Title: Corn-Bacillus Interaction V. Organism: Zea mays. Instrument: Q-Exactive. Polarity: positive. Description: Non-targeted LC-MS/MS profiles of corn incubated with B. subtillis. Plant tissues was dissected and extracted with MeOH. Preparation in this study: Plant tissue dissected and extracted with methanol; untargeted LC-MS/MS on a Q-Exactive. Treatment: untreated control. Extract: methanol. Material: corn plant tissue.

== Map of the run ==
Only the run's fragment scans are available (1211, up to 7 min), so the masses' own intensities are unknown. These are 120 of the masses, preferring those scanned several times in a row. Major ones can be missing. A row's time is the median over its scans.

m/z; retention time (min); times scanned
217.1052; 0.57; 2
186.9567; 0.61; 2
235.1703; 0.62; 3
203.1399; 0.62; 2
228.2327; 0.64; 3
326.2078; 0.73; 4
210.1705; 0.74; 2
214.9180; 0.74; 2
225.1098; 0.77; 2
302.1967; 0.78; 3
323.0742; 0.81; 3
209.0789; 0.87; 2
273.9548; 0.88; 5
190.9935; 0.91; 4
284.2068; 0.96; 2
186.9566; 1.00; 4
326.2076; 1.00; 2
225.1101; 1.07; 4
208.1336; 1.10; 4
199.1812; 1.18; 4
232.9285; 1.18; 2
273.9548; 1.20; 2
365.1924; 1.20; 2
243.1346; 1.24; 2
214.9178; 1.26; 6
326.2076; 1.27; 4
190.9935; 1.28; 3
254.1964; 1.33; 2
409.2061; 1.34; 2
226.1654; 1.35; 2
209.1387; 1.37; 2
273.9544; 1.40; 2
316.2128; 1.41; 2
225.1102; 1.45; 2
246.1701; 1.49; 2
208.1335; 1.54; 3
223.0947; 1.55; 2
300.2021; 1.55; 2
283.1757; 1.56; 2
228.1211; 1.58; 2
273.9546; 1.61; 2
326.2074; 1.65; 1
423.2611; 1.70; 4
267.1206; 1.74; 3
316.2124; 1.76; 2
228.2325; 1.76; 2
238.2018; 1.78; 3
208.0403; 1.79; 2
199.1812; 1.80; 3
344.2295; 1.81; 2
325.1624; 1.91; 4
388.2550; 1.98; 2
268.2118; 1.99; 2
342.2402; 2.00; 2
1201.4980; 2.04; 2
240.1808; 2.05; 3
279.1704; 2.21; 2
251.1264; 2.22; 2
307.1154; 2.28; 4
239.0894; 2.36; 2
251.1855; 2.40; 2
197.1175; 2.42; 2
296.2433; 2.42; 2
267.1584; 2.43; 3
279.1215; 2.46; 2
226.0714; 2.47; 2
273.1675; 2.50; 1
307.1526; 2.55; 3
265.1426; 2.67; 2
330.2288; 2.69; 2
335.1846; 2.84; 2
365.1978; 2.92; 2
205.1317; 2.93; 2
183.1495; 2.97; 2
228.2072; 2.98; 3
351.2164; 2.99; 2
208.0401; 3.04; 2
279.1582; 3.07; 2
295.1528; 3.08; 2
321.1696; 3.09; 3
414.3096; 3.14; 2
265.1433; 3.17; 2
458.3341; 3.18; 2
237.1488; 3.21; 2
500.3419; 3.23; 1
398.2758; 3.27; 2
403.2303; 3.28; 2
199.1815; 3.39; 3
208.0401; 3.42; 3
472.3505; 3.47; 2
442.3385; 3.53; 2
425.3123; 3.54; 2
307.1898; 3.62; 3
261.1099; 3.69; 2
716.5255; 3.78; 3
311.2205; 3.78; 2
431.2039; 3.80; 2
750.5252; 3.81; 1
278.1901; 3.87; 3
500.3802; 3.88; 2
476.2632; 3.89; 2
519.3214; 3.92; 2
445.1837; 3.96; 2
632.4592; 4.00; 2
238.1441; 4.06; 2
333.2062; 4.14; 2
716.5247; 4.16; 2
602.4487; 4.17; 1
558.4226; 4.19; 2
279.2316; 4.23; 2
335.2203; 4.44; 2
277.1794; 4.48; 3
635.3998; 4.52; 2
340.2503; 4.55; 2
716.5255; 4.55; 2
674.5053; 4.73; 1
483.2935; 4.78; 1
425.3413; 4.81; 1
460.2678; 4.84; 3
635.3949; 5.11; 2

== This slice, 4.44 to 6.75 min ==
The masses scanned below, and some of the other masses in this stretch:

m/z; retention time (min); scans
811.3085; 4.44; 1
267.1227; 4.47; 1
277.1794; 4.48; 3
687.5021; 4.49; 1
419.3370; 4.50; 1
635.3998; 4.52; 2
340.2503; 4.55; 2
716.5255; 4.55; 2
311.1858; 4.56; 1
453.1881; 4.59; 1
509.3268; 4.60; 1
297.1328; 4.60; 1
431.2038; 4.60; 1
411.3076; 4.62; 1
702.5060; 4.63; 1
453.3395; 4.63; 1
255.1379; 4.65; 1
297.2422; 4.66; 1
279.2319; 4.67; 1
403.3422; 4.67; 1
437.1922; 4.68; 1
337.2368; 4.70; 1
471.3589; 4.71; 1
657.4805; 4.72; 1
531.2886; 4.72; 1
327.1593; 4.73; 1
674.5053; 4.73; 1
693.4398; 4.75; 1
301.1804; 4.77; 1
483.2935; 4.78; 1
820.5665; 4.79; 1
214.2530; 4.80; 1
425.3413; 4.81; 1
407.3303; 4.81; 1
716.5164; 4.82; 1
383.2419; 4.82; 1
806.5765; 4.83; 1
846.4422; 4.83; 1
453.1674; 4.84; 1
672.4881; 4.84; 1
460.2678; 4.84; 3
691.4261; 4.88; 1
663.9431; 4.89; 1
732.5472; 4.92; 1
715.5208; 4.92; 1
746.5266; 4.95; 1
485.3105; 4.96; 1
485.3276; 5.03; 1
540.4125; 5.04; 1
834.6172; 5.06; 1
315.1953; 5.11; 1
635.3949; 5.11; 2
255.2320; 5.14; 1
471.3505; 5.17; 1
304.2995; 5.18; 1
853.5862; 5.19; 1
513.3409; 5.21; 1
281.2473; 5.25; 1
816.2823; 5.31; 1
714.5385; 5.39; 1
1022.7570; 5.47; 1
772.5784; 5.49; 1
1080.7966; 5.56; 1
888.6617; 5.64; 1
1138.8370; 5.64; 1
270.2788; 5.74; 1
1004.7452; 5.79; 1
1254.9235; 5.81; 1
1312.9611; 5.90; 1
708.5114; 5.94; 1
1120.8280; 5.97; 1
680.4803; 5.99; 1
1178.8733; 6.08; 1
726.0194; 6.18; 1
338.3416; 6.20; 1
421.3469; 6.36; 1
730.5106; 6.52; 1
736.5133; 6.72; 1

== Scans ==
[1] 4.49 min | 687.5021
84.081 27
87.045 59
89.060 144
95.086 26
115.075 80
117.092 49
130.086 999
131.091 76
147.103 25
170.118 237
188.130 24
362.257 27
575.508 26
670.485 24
By mass alone: 170.118 C9H16NO2+, 130.086 C6H12NO2+, 115.075 C6H11O2+, 89.060 C4H9O2+.

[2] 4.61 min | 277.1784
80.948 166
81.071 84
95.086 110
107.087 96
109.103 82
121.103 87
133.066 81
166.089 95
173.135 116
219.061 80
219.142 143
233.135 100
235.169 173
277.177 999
Unknown.

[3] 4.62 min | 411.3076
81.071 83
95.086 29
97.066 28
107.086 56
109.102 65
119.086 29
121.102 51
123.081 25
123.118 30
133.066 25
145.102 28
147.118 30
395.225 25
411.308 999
By mass alone: 121.102 C9H13+, 119.086 C9H11+, 107.086 C8H11+, 95.086 C7H11+.

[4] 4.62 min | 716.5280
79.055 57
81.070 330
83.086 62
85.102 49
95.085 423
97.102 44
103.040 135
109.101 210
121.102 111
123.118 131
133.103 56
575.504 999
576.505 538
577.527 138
By mass alone: 109.101 C8H13+, 95.085 C7H11+, 83.086 C6H11+, 81.070 C6H9+.

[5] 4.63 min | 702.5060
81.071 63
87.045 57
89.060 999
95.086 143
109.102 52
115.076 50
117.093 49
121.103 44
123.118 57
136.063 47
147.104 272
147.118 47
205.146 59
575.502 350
Ion formula probably C38H73NO8P+. A better scan would help confirm this.
Fragment ions: 81.071 = C6H9+; 87.045 = C4H7O2+; 95.086 = C7H11+; 109.102 = C8H13+; 115.076 = C6H11O2+; 575.502 = C37H67O4+

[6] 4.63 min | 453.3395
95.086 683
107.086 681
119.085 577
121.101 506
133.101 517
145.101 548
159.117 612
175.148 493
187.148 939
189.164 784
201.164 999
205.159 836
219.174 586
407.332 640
By mass alone: 159.117 C12H15+, 145.101 C11H13+, 133.101 C10H13+, 121.101 C9H13+, 119.085 C9H11+, 107.086 C8H11+, 95.086 C7H11+. Tentative formulas, best first: C27H49O3S+ 0.30.

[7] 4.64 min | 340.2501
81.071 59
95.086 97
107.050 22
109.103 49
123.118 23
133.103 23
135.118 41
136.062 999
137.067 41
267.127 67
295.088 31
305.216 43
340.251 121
By mass alone: 136.062 C5H6N5+, 95.086 C7H11+. Commonly read as 136.062 (protonated adenine), though other structures fit.

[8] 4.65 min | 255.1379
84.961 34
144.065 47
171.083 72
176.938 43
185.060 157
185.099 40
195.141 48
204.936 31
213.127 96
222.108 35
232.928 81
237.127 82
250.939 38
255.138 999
Likely formula C17H18O2 ([M+H]+, ion C17H19O2+).

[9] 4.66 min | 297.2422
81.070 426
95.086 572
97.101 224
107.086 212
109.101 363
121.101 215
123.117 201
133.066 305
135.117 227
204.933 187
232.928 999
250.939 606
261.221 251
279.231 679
Ion formula C18H33O3+; adduct and structure open.
Fragment ions: 81.070 = C6H9+; 95.086 = C7H11+; 97.101 = C7H13+; 107.086 = C8H11+; 109.101 = C8H13+; 121.101 = C9H13+; 123.117 = C9H15+; 135.117 = C10H15+; 261.221 = C18H29O+ (2 H2O lost); 279.231 = C18H31O2+ (H2O lost)

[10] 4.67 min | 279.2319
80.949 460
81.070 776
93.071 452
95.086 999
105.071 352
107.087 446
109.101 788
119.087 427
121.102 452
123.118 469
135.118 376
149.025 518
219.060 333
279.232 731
Ion formula C18H31O2+; adduct and structure open. A better scan would help confirm this.

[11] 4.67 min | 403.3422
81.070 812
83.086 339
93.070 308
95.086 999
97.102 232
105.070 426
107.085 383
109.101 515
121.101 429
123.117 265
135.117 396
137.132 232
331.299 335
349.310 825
Likely formula C23H46O5 ([M+H]+, ion C23H47O5+).
Fragment ions: 81.070 = C6H9+; 83.086 = C6H11+; 93.070 = C7H9+; 95.086 = C7H11+; 105.070 = C8H9+; 107.085 = C8H11+; 109.101 = C8H13+; 121.101 = C9H13+; 123.117 = C9H15+; 135.117 = C10H15+; 137.132 = C10H17+; 331.299 = C23H39O+; 349.310 = C23H41O2+ (3 H2O lost)

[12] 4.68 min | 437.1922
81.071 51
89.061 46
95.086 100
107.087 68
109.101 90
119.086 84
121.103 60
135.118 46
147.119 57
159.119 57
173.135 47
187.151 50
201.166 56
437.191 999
Ion formula probably C24H30NaO6+. A better scan would help confirm this.

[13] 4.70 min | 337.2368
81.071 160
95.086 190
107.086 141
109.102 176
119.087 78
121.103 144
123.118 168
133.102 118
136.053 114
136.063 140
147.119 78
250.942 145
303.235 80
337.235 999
Ion formula C18H34NaO4+; adduct and structure open. This ion alone may not settle the call.

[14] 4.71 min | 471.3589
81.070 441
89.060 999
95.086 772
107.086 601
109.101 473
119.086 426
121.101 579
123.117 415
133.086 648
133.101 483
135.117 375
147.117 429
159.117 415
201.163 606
By mass alone: 159.117 C12H15+, 147.117 C11H15+, 135.117 C10H15+, 133.101 C10H13+, 133.086 C6H13O3+, 123.117 C9H15+, 121.101 C9H13+, 119.086 C9H11+, 109.101 C8H13+, 107.086 C8H11+, 95.086 C7H11+, 89.060 C4H9O2+, 81.070 C6H9+. Commonly read as 133.086 (polyethylene glycol unit), 89.060 (polyethylene glycol unit), though other structures fit.

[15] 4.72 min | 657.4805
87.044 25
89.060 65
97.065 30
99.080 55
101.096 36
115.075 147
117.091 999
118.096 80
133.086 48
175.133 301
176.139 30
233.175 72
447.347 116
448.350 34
Likely PPG (11), CC(O)COC(C)COC(C)COC(C)COC(C)COC(C)COC(C)COC(C)COC(C)COC(C)COC(C)CO (C33H68O12, [M+H]+). Likely class: Organooxygen compounds.
Candidates for C33H68O12 [M+H]+, with the chance of each: 88% PPG (11), CC(O)COC(C)COC(C)COC(C)COC(C)COC(C)COC(C)COC(C)COC(C)COC(C)COC(C)CO; 12% not listed
Fragment ions: 89.060 = C4H9O2+; 99.080 = C6H11O+; 115.075 = C6H11O2+; 117.091 = C6H13O2+; 133.086 = C6H13O3+; 175.133 = C9H19O3+; 233.175 = C12H25O4+

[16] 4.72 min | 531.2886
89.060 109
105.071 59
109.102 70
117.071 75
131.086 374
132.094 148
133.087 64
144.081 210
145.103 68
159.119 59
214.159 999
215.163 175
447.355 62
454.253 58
By mass alone: 144.081 C10H10N+, 131.086 C10H11+, 89.060 C4H9O2+.

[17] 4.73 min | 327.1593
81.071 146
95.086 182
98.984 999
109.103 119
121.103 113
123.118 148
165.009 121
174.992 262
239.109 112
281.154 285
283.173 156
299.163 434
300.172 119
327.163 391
Ion formula C20H23O4+; adduct and structure open. A better scan would help confirm this.

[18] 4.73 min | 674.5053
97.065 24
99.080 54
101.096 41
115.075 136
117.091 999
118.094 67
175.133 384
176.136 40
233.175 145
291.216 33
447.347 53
Appears at about the same time as scan 15, and together they fit one molecule, C33H68O12, as [M+H]+ there and [M+NH4]+ here. Likely PPG (11), CC(O)COC(C)COC(C)COC(C)COC(C)COC(C)COC(C)COC(C)COC(C)COC(C)COC(C)CO (C33H68O12, [M+NH4]+).
Candidates for C33H68O12 [M+NH4]+, with the chance of each: 71% PPG (11), CC(O)COC(C)COC(C)COC(C)COC(C)COC(C)COC(C)COC(C)COC(C)COC(C)COC(C)CO; 29% not listed
Fragment ions: 99.080 = C6H11O+; 101.096 = C6H13O+; 115.075 = C6H11O2+; 117.091 = C6H13O2+; 175.133 = C9H19O3+; 233.175 = C12H25O4+

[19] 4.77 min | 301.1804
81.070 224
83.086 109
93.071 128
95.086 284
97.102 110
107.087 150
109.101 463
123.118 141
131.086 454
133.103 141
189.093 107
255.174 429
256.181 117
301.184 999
Mass differences fit CH2O2 to 255.174. Tentative formulas, best first: C19H25O3+ 0.95. If C19H25O3+: fragments: 255.174 C18H23O+, 131.086 C10H11+, 109.101 C8H13+, 97.102 C7H13+, 95.086 C7H11+, 93.071 C7H9+, 83.086 C6H11+, 81.070 C6H9+.

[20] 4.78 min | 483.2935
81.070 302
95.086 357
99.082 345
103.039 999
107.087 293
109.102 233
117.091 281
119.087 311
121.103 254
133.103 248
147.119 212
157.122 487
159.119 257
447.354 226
By mass alone: 157.122 C9H17O2+, 117.091 C6H13O2+, 103.039 C4H7O3+, 95.086 C7H11+, 81.070 C6H9+.

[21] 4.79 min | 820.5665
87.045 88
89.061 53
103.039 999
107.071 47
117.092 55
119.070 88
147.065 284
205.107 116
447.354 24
By mass alone: 119.070 C5H11O3+, 103.039 C4H7O3+.

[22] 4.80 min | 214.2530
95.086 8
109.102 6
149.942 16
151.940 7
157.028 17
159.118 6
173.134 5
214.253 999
Ion formula C14H32N+; adduct and structure open. A better scan would help confirm this.

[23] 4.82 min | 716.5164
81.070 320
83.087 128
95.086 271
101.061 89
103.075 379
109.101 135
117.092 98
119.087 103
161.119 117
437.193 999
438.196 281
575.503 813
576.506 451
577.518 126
By mass alone: 109.101 C8H13+, 103.075 C5H11O2+, 95.086 C7H11+, 81.070 C6H9+.

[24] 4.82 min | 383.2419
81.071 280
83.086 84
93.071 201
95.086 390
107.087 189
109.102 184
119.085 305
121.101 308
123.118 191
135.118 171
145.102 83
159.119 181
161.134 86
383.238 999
By mass alone: 121.101 C9H13+, 119.085 C9H11+, 95.086 C7H11+, 83.086 C6H11+.

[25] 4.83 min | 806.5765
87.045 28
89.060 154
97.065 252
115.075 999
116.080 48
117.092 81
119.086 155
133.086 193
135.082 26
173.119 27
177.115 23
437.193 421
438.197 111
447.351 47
By mass alone: 133.086 C6H13O3+, 119.086 C9H11+, 115.075 C6H11O2+, 97.065 C6H9O+, 89.060 C4H9O2+. Commonly read as 133.086 (polyethylene glycol unit), 89.060 (polyethylene glycol unit), though other structures fit.

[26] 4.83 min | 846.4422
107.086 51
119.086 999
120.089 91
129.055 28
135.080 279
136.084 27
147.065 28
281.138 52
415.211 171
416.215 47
Ion formula probably C48H64NO12+. This ion alone may not settle the call.
Fragment ions: 107.086 = C8H11+; 119.086 = C9H11+; 135.080 = C9H11O+; 281.138 = C15H21O5+; 415.211 = C24H31O6+

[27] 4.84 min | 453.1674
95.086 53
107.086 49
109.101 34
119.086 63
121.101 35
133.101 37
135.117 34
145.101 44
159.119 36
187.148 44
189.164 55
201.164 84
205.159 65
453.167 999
Tentative formulas, best first: C22H30O8P+ 0.53. The first would be C22H29O8P as [M+H]+. If C22H30O8P+: fragment formulas: 205.159 C14H21O+, 201.164 C15H21+, 189.164 C14H21+, 187.148 C14H19+, 145.101 C11H13+, 135.117 C10H15+, 133.101 C10H13+, 121.101 C9H13+, 119.086 C9H11+, 109.101 C8H13+, 107.086 C8H11+, 95.086 C7H11+.

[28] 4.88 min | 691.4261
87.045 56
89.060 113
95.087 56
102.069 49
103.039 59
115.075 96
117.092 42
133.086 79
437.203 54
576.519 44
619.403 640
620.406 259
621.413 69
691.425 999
By mass alone: 133.086 C6H13O3+, 115.075 C6H11O2+, 103.039 C4H7O3+, 89.060 C4H9O2+. Commonly read as 89.060 (polyethylene glycol unit), though other structures fit.

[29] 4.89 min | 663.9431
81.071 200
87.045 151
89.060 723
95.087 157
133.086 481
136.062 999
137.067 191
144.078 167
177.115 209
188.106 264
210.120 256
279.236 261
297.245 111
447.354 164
By mass alone: 136.062 C5H6N5+, 133.086 C6H13O3+, 89.060 C4H9O2+, 87.045 C4H7O2+. Commonly read as 136.062 (protonated adenine), 133.086 (polyethylene glycol unit), 89.060 (polyethylene glycol unit), though other structures fit.

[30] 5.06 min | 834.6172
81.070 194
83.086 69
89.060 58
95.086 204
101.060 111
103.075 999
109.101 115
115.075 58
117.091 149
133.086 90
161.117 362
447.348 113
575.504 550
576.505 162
By mass alone: 161.117 C8H17O3+, 133.086 C6H13O3+, 117.091 C6H13O2+, 115.075 C6H11O2+, 109.101 C8H13+, 103.075 C5H11O2+, 101.060 C5H9O2+, 95.086 C7H11+, 89.060 C4H9O2+, 83.086 C6H11+, 81.070 C6H9+.

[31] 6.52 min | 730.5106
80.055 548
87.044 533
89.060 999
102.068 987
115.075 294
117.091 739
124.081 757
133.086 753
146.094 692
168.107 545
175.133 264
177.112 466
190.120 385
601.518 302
By mass alone: 133.086 C6H13O3+, 117.091 C6H13O2+, 115.075 C6H11O2+, 89.060 C4H9O2+, 87.044 C4H7O2+. Commonly read as 133.086 (polyethylene glycol unit), 89.060 (polyethylene glycol unit), though other structures fit.

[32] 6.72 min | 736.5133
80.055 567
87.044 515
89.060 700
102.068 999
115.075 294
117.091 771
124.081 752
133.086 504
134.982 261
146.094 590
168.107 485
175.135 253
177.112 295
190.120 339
By mass alone: 133.086 C6H13O3+, 117.091 C6H13O2+, 115.075 C6H11O2+, 89.060 C4H9O2+, 87.044 C4H7O2+. Commonly read as 133.086 (polyethylene glycol unit), 89.060 (polyethylene glycol unit), though other structures fit.

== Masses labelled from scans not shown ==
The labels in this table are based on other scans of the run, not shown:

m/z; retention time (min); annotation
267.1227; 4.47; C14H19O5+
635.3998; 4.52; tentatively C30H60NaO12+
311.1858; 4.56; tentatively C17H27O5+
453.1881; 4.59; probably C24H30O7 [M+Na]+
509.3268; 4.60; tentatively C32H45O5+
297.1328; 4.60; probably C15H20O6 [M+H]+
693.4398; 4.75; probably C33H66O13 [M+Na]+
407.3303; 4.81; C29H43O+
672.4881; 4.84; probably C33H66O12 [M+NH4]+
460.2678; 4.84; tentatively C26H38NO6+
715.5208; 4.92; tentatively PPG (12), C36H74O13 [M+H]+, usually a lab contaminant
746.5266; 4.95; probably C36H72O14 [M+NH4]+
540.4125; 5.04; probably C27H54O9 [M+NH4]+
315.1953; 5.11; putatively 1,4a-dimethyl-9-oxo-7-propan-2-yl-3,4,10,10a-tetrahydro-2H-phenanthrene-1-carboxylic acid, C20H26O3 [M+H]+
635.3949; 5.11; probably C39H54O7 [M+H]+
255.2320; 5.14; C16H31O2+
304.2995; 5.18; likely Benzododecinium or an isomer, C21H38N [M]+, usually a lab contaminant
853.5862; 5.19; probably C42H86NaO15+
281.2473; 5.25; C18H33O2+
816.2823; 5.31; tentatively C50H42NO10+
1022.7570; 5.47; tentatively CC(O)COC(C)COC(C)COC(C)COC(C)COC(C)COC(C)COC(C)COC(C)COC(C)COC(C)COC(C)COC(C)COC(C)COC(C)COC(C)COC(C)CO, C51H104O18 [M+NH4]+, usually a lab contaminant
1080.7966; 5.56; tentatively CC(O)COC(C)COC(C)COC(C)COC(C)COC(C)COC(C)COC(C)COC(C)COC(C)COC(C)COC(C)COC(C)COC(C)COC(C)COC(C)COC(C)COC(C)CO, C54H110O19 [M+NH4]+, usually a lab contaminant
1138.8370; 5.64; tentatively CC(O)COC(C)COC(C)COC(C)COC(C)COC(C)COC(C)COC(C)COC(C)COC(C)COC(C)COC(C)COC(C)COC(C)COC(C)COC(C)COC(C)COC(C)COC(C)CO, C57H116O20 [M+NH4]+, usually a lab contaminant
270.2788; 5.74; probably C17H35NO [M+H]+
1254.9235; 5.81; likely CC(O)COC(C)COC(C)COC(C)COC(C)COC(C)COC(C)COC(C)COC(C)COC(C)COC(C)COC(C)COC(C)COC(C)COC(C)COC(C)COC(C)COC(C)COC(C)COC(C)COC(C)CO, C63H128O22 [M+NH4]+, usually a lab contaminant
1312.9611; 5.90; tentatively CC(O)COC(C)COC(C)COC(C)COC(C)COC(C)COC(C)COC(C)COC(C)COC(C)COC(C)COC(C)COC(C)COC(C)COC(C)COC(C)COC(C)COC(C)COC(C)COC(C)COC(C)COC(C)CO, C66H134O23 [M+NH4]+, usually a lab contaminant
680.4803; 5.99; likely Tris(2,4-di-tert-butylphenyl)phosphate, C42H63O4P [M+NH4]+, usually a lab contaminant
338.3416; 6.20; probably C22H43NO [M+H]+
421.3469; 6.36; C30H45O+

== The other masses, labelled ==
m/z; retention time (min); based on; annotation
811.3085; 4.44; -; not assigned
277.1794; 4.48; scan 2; not assigned
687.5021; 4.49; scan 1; not assigned
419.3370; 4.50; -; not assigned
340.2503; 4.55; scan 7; not assigned
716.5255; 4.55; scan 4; not assigned
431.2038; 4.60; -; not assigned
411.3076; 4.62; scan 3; not assigned
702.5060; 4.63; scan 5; tentatively C38H73NO8P+
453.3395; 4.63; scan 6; not assigned
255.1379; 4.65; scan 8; probably C17H18O2 [M+H]+
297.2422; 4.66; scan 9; C18H33O3+
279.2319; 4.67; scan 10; probably C18H31O2+
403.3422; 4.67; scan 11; probably C23H46O5 [M+H]+
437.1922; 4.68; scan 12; tentatively C24H30NaO6+
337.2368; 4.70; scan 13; probably C18H34NaO4+
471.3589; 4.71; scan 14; not assigned
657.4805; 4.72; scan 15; likely PPG (11), C33H68O12 [M+H]+, usually a lab contaminant
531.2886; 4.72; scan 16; not assigned
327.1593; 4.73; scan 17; probably C20H23O4+
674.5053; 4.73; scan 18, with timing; probably [M+NH4]+ of the molecule that gives 657.4805 (likely PPG (11)), usually a lab contaminant
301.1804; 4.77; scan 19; not assigned
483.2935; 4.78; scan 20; not assigned
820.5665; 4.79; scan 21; not assigned
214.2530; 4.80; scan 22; probably C14H32N+
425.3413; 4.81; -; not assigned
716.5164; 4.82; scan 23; not assigned
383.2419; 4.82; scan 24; not assigned
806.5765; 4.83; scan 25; not assigned
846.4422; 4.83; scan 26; tentatively C48H64NO12+
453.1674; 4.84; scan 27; not assigned
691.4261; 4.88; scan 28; not assigned
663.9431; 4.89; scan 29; not assigned
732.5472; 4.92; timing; probably [M+NH4]+ of the molecule that gives 715.5208 (tentatively PPG (12)), usually a lab contaminant
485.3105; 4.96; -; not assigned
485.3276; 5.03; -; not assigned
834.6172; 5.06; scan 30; not assigned
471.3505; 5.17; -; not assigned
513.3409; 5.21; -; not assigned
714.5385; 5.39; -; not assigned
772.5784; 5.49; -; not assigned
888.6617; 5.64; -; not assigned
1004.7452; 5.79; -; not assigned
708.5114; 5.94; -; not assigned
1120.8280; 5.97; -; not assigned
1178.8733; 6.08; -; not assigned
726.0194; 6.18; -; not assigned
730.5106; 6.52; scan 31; not assigned
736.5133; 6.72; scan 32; not assigned

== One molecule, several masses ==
- At 4.72 min, 2 masses probably come from one molecule, likely PPG (11) (C33H68O12), usually a lab contaminant: 657.4805 [M+H]+ and 674.5053 [M+NH4]+.
- At 4.92 min, 2 masses probably come from one molecule, tentatively PPG (12) (C36H74O13), usually a lab contaminant: 715.5208 [M+H]+ and 732.5472 [M+NH4]+.